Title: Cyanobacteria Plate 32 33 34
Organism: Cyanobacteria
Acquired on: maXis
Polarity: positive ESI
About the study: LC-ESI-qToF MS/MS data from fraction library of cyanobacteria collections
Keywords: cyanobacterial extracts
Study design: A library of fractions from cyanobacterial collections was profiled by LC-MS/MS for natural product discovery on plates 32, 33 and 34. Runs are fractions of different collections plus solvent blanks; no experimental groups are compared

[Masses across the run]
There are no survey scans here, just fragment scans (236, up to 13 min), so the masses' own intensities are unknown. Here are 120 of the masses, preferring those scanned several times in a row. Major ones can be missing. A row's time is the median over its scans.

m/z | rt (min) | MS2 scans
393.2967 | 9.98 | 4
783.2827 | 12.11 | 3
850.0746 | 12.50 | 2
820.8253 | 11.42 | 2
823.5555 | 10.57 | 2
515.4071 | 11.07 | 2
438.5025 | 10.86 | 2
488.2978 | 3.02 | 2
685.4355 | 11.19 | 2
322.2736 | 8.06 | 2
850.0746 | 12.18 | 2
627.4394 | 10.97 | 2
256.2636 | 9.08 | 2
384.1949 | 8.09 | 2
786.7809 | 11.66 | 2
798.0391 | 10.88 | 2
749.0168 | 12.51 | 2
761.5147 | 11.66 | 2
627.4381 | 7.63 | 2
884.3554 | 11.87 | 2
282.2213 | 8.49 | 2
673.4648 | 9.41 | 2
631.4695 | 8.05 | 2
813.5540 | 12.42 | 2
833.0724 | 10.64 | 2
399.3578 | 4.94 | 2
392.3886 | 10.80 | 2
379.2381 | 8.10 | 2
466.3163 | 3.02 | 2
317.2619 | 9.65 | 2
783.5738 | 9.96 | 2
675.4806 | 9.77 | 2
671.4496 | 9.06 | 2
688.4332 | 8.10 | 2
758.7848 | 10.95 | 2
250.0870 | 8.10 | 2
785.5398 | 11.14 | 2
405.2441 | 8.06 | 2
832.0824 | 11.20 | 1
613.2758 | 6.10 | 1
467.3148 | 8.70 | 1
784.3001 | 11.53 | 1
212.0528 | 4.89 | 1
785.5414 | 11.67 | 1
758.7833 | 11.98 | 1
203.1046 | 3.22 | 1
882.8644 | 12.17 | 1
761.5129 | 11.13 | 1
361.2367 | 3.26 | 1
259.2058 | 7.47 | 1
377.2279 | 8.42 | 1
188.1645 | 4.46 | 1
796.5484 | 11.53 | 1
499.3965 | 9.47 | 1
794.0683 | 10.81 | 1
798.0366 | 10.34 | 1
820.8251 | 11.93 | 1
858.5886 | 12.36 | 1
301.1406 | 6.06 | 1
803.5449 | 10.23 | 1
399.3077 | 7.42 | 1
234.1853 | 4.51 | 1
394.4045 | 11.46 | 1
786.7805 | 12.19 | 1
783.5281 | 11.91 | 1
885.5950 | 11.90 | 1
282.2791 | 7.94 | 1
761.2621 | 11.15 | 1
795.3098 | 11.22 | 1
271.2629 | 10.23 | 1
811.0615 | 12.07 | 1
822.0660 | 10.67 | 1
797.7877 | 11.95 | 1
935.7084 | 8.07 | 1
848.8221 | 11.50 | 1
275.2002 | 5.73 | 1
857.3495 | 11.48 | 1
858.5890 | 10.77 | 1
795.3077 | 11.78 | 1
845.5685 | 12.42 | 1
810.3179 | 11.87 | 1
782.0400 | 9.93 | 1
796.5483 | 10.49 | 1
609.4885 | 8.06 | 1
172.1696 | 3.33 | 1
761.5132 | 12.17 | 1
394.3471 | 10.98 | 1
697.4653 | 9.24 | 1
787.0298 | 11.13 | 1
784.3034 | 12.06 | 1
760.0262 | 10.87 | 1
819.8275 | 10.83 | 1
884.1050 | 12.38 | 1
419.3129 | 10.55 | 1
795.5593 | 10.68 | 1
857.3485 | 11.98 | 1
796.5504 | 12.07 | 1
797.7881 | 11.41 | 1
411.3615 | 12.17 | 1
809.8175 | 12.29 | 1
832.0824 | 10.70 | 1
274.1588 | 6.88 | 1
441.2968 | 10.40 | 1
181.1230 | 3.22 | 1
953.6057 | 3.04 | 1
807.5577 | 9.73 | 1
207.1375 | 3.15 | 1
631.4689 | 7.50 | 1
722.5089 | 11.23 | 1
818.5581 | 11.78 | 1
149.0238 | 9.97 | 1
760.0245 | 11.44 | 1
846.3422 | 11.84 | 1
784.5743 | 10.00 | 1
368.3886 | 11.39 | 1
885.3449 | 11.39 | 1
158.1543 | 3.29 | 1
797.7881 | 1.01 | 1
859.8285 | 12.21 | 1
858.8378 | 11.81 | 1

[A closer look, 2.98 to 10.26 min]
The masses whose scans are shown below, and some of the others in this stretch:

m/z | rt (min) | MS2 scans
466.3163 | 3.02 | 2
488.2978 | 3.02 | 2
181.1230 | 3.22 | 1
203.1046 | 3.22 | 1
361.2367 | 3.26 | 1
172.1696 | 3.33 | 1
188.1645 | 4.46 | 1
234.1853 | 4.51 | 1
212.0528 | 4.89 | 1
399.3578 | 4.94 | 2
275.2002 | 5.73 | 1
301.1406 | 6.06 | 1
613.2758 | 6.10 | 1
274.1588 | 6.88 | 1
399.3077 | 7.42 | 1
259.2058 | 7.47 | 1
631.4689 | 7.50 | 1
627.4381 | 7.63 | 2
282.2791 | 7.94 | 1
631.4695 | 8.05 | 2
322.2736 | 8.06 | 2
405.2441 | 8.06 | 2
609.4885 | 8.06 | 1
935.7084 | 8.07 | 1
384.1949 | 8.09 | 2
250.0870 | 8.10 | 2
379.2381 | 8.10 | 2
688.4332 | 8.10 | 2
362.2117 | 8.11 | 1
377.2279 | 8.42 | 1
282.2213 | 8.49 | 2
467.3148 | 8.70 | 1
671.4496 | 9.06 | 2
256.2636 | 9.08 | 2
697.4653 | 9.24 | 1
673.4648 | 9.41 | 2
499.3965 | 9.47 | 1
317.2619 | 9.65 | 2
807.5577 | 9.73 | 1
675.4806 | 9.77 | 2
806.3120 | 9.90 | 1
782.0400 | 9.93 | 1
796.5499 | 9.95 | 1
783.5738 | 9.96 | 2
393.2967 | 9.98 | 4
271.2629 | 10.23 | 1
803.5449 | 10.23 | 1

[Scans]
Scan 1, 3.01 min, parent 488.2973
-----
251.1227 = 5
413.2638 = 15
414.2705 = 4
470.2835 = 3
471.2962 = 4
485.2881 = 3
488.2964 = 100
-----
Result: Likely glycocholic acid, CC(CCC(=O)NCC(=O)O)C1CCC2C3C(O)CC4CC(O)CCC4(C)C3CC(O)C12C or a close isomer (C26H43NO6, [M+Na]+). A better scan would help confirm this.
Possible structures for C26H43NO6 [M+Na]+ (probability): 37% glycocholic acid, CC(CCC(=O)NCC(=O)O)C1CCC2C3C(O)CC4CC(O)CCC4(C)C3CC(O)C12C | 9% glycohyocholic acid, CC(CCC(=O)NCC(=O)O)C1CCC2C3C(O)C(O)C4CC(O)CCC4(C)C3CCC12C | 8% CC(CCC(=O)NCC(=O)O)C1CCC2C3(O)CCC4CC(O)CCC4(C)C3CC(O)C12C | 6% CC(CCC(=O)NCC(=O)O)C1CCC2C3CC(O)C4CC(O)CCC4(C)C3CC(O)C12C | 5% CC(CCC=O)C1CCC2C3C(O)CC4CC(O)(NCC(=O)O)CCC4(C)C3CC(O)C12C | 35% something else
Peak assignments: m/z 413.2638 C24H38NaO4+ (C2H5NO2 lost) | m/z 471.2962 C26H42NNaO5+• | m/z 488.2964 C26H43NNaO6+ (precursor)

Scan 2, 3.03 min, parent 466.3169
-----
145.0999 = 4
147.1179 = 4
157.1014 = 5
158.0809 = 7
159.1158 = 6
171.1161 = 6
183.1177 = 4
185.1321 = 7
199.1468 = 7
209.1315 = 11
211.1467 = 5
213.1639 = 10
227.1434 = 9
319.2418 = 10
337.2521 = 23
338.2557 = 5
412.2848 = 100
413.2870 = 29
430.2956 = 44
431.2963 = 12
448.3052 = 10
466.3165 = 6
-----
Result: Elutes with scan 1, and together they fit one molecule, C26H43NO6, as [M+Na]+ there and [M+H]+ here. [M+H]+, C26H43NO6, CC(CCC(=O)NCC(=O)O)C1CCC2C3C(O)CC4CC(O)CCC4(C)C3CC(O)C12C, glycocholic acid [level 2].
Peak assignments: m/z 157.1014 C12H13+ | m/z 158.0809 C7H12NO3+ from *C(C)CCC(=O)NCC(=O)O | m/z 159.1158 C12H15+ | m/z 171.1161 C13H15+ | m/z 183.1177 C14H15+ | m/z 185.1321 C14H17+ | m/z 199.1468 C15H19+ | m/z 209.1315 C16H17+ | m/z 211.1467 C16H19+ | m/z 213.1639 C16H21+ | m/z 227.1434 C16H19O+ | m/z 319.2418 C24H31+ | m/z 337.2521 C24H33O+ | m/z 412.2848 C26H38NO3+ (3 H2O lost) | m/z 430.2956 C26H40NO4+ (2 H2O lost) | m/z 448.3052 C26H42NO5+ (H2O lost) | m/z 466.3165 C26H44NO6+ (precursor)

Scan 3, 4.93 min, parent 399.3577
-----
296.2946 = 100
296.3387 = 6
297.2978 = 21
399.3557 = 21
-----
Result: Likely pendecamaine, CCCCCCCCCCCCCCCC(=O)NCCC[N+](C)(C)CC(=O)[O-] or a close isomer (C23H46N2O3, [M+H]+).
Peak assignments: m/z 296.2946 C19H38NO+ | m/z 399.3557 C23H47N2O3+ (precursor)

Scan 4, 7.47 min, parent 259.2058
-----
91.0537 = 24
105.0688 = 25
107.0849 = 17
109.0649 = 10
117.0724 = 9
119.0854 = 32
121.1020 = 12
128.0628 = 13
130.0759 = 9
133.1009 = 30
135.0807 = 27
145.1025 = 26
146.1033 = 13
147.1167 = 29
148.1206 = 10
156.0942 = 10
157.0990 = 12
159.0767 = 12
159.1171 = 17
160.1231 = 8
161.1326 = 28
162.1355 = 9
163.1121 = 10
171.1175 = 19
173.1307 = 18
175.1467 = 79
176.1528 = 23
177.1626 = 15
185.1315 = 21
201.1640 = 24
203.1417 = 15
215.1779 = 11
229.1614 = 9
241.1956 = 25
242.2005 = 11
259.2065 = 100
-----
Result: Composition C18H27O+; not identified further.
Peak assignments: m/z 91.0537 C7H7+ | m/z 105.0688 C8H9+ | m/z 107.0849 C8H11+ | m/z 109.0649 C7H9O+ | m/z 119.0854 C9H11+ | m/z 121.1020 C9H13+ | m/z 128.0628 C10H8+• | m/z 133.1009 C10H13+ | m/z 135.0807 C9H11O+ | m/z 147.1167 C11H15+ | m/z 156.0942 C12H12+• | m/z 159.1171 C12H15+ | m/z 161.1326 C12H17+ (C6H10O lost) | m/z 163.1121 C11H15O+ (C7H12 lost) | m/z 171.1175 C13H15+ (C5H12O lost) | m/z 177.1626 C13H21+ (C5H6O lost) | m/z 185.1315 C14H17+ (C4H10O lost) | m/z 201.1640 C15H21+ (C3H6O lost) | m/z 203.1417 C14H19O+ (C4H8 lost) | m/z 215.1779 C16H23+ (C2H4O lost) | m/z 241.1956 C18H25+ (H2O lost) | m/z 259.2065 C18H27O+ (precursor)

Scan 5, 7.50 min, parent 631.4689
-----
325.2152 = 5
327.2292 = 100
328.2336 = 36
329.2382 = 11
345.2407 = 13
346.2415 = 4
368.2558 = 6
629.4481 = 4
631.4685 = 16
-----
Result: Best ion formula, uncertain: C40H64NaO4+.
Peak assignments: m/z 327.2292 C20H32NaO2+ | m/z 631.4685 C40H64NaO4+ (precursor)

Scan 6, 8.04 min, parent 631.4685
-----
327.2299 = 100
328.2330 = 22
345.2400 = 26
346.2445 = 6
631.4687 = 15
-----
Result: Best ion formula, uncertain: C40H64NaO4+.

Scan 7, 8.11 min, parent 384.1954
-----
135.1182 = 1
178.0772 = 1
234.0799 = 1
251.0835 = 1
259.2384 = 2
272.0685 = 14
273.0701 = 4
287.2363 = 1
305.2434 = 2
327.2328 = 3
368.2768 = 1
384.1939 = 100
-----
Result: [M+Na]+ of C24H27NO2; best candidate, uncertain: Octocrylene, CCCCC(CC)COC(=O)C(C#N)=C(c1ccccc1)c1ccccc1. A better scan would help confirm this.
Possible structures for C24H27NO2 [M+Na]+ (probability): 67% Octocrylene, CCCCC(CC)COC(=O)C(C#N)=C(c1ccccc1)c1ccccc1 | 33% something else
Peak assignments: m/z 178.0772 C14H10+• | m/z 272.0685 C16H11NNaO2+ | m/z 384.1939 C24H27NNaO2+ (precursor)

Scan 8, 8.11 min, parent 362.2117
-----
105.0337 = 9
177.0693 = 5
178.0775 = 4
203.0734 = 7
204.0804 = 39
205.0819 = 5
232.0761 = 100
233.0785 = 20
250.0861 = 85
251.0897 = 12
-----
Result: Elutes with scan 7, and the two masses fit one molecule, C24H27NO2, as [M+Na]+ there and [M+H]+ here. Neutral formula C24H27NO2 ([M+H]+); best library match Octocrylene, SMILES CCCCC(CC)COC(=O)C(C#N)=C(c1ccccc1)c1ccccc1.
Peak assignments: m/z 105.0337 C7H5O+ | m/z 177.0693 C14H9+ | m/z 204.0804 C15H10N+ from *C(C#N)=C(c1ccccc1)c1ccccc1 | m/z 232.0761 C16H10NO+ from *C(=O)C(C#N)=C(c1ccccc1)c1ccccc1 | m/z 250.0861 C16H12NO2+ from *OC(=O)C(C#N)=C(c1ccccc1)c1ccccc1

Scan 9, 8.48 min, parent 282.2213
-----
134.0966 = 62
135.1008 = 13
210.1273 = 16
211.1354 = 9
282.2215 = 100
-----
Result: [M+H]+ of C20H27N; best candidate, uncertain: N-phenyl-4-(2,4,4-trimethylpentan-2-yl)aniline, CC(C)(C)CC(C)(C)c1ccc(Nc2ccccc2)cc1.
Possible structures for C20H27N [M+H]+ (probability): 58% N-phenyl-4-(2,4,4-trimethylpentan-2-yl)aniline, CC(C)(C)CC(C)(C)c1ccc(Nc2ccccc2)cc1 | 10% DBDPA, CC(C)(C)c1ccc(Nc2ccc(C(C)(C)C)cc2)cc1 | 6% 4-(2-methylheptan-2-yl)-N-phenylaniline, CCCCCC(C)(C)c1ccc(Nc2ccccc2)cc1 | 26% something else
Peak assignments: m/z 134.0966 C9H12N+ | m/z 210.1273 C15H16N+ (C5H12 lost) | m/z 211.1354 C15H17N+• | m/z 282.2215 C20H28N+ (precursor)

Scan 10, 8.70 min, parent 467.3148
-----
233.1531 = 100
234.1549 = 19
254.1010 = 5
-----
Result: Best ion formula, uncertain: C30H43O4+.
Peak assignments: m/z 233.1531 C15H21O2+

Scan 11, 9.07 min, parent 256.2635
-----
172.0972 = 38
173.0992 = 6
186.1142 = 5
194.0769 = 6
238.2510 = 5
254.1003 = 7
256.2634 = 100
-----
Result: Best ion formula, uncertain: C16H34NO+.

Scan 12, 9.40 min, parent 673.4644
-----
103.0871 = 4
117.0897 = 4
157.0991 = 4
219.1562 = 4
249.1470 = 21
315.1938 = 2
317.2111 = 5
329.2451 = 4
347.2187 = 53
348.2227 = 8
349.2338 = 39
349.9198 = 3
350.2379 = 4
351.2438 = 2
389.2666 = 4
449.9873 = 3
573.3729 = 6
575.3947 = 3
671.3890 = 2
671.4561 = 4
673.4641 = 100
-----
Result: Best ion formula, uncertain: C38H66NaO8+.
Peak assignments: m/z 317.2111 C20H29O3+ | m/z 347.2187 C19H32NaO4+ | m/z 349.2338 C19H34NaO4+ | m/z 573.3729 C32H54NaO7+ | m/z 673.4641 C38H66NaO8+ (precursor)

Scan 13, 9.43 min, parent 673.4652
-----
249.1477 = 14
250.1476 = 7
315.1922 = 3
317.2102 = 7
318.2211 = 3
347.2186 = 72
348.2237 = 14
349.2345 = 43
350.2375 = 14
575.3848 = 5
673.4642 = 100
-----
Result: Best ion formula, uncertain: C38H66NaO8+.
Peak assignments: m/z 315.1922 C18H28NaO3+ | m/z 347.2186 C19H32NaO4+ | m/z 349.2345 C19H34NaO4+ | m/z 673.4642 C38H66NaO8+ (precursor)

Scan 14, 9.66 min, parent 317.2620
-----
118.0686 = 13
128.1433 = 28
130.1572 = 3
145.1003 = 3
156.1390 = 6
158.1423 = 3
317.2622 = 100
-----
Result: Best ion formula, uncertain: C17H37N2OS+.
Possible structures for C17H36N2OS [M+H]+ (probability): 19% CCCCN(CCCC)SC(=O)N(CCCC)CCCC (in silico) | 81% something else
Peak assignments: m/z 118.0686 C5H12NS+ | m/z 128.1433 C8H18N+ | m/z 145.1003 C11H13+ | m/z 156.1390 C9H18NO+ | m/z 317.2622 C17H37N2OS+ (precursor)

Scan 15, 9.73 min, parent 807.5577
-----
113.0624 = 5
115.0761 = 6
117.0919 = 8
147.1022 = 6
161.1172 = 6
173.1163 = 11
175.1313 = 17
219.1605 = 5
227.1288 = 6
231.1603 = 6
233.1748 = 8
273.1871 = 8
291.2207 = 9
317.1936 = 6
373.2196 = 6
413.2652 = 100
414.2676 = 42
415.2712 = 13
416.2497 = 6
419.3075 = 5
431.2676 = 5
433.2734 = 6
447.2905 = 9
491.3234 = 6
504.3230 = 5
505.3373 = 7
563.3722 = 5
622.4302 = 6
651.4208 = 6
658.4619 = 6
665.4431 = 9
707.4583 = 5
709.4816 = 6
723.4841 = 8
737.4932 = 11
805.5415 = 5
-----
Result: By mass alone: 147.1022 C7H15O3+, 117.0919 C6H13O2+, 115.0761 C6H11O2+.

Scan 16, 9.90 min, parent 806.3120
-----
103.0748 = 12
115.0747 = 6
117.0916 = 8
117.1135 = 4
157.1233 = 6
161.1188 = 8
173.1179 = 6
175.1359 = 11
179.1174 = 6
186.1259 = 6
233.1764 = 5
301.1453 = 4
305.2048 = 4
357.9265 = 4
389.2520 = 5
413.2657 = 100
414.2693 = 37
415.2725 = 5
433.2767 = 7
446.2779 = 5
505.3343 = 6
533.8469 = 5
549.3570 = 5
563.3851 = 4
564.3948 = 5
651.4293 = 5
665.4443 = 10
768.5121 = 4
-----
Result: By mass alone: 173.1179 C9H17O3+, 157.1233 C9H17O2+, 117.0916 C6H13O2+.

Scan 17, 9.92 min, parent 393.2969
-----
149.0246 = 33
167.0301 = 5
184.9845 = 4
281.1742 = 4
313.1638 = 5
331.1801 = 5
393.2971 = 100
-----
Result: Best ion formula, uncertain: C22H42NaO4+. A better scan would help confirm this.

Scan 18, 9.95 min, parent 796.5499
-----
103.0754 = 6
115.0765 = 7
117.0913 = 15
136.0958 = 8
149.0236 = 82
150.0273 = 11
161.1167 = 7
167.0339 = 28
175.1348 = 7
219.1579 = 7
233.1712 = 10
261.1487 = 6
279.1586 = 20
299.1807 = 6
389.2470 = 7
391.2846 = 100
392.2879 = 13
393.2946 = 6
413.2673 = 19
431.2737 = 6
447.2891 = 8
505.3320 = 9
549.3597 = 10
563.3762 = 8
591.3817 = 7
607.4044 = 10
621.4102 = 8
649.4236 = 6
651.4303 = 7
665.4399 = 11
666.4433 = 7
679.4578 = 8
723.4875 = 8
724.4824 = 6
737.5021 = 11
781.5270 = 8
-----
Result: Best ion formula, uncertain: C44H79NO9P+. Class: Glycerophospholipids.
Peak assignments: m/z 103.0754 C5H11O2+ | m/z 117.0913 C6H13O2+ | m/z 136.0958 C5H14NO3+ | m/z 149.0236 C8H5O3+ | m/z 161.1167 C8H17O3+ | m/z 167.0339 C8H7O4+ | m/z 219.1579 C11H23O4+ | m/z 261.1487 C16H21O3+ | m/z 279.1586 C16H23O4+ | m/z 299.1807 C23H23+ | m/z 391.2846 C24H39O4+ | m/z 591.3817 C34H56O6P+ | m/z 621.4102 C32H62O9P+ | m/z 649.4236 C37H62O7P+ | m/z 665.4399 C37H64NO7P+• | m/z 737.5021 C41H72NO8P+•

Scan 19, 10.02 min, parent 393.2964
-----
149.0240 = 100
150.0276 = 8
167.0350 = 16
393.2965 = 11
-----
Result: Likely formula C22H42O4 ([M+Na]+, ion C22H42NaO4+).

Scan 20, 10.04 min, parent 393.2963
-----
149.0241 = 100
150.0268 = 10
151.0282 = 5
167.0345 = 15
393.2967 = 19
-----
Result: Likely formula C22H42O4 ([M+Na]+, ion C22H42NaO4+).

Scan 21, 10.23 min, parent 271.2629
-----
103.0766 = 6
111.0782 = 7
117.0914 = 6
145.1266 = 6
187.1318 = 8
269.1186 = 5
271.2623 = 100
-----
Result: Composition C17H35O2+; not identified further. A better scan would help confirm this.

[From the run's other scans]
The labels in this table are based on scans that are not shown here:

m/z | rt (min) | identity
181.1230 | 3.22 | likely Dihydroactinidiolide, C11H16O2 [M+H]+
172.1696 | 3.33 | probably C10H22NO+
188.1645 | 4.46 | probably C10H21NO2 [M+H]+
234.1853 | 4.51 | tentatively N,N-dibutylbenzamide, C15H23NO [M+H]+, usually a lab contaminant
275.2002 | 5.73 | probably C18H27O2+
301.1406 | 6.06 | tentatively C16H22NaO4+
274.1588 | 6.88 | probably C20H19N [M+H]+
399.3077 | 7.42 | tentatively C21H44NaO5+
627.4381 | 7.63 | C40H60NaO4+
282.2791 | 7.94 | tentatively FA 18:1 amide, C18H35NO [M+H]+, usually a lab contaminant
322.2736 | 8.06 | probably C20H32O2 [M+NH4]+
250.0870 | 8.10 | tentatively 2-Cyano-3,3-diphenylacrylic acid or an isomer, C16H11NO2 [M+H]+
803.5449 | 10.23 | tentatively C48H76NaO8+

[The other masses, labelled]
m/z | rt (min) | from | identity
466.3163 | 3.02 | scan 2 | putatively glycocholic acid, C26H43NO6 [M+H]+
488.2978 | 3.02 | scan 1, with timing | probably [M+Na]+ of the molecule that gives 466.3163 (putatively glycocholic acid)
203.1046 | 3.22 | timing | probably [M+Na]+ of the molecule that gives 181.1230 (likely Dihydroactinidiolide)
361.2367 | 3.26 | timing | probably [2M+H]+ of the molecule that gives 181.1230 (likely Dihydroactinidiolide)
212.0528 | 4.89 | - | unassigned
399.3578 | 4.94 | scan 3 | likely pendecamaine or an isomer, C23H46N2O3 [M+H]+, usually a lab contaminant
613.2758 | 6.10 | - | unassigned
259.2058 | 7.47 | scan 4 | C18H27O+
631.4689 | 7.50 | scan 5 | tentatively C40H64NaO4+
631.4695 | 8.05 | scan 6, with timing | probably [2M+Na]+ of the molecule that gives 322.2736 (C20H32O2)
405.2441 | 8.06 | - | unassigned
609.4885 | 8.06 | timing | probably [2M+H]+ of the molecule that gives 322.2736 (C20H32O2)
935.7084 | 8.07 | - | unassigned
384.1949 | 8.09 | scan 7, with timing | probably [M+Na]+ of the molecule that gives 362.2117 (putatively Octocrylene), usually a lab contaminant
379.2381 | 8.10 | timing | probably [M+NH4]+ of the molecule that gives 362.2117 (putatively Octocrylene), usually a lab contaminant
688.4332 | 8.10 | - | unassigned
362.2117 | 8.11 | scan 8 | putatively Octocrylene, C24H27NO2 [M+H]+, usually a lab contaminant
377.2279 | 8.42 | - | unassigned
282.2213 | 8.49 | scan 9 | tentatively N-phenyl-4-(2,4,4-trimethylpentan-2-yl)aniline, C20H27N [M+H]+, usually a lab contaminant
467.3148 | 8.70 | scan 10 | tentatively C30H43O4+
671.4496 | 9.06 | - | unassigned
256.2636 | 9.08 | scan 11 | tentatively C16H34NO+
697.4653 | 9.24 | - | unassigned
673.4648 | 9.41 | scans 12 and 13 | tentatively C38H66NaO8+
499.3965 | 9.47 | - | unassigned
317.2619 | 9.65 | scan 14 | tentatively C17H37N2OS+
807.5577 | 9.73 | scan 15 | unassigned
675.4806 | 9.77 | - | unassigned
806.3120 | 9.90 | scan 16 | unassigned
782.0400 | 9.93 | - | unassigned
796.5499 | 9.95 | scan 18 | tentatively C44H79NO9P+
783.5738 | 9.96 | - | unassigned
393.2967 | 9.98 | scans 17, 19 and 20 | probably C22H42O4 [M+Na]+
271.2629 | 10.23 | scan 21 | probably C17H35O2+

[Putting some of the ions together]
- At 3.02 min, 2 masses probably come from one molecule, putatively glycocholic acid (C26H43NO6): 466.3163 [M+H]+ and 488.2978 [M+Na]+.
- At 3.22 min, 3 masses probably come from one molecule, likely Dihydroactinidiolide (C11H16O2): 181.1230 [M+H]+, 203.1046 [M+Na]+ and 361.2367 [2M+H]+.
- At 8.06 min, 3 masses probably come from one molecule, C20H32O2: 322.2736 [M+NH4]+, 609.4885 [2M+H]+ and 631.4695 [2M+Na]+.
- At 8.11 min, 3 masses probably come from one molecule, putatively Octocrylene (C24H27NO2), usually a lab contaminant: 362.2117 [M+H]+, 384.1949 [M+Na]+ and 379.2381 [M+NH4]+.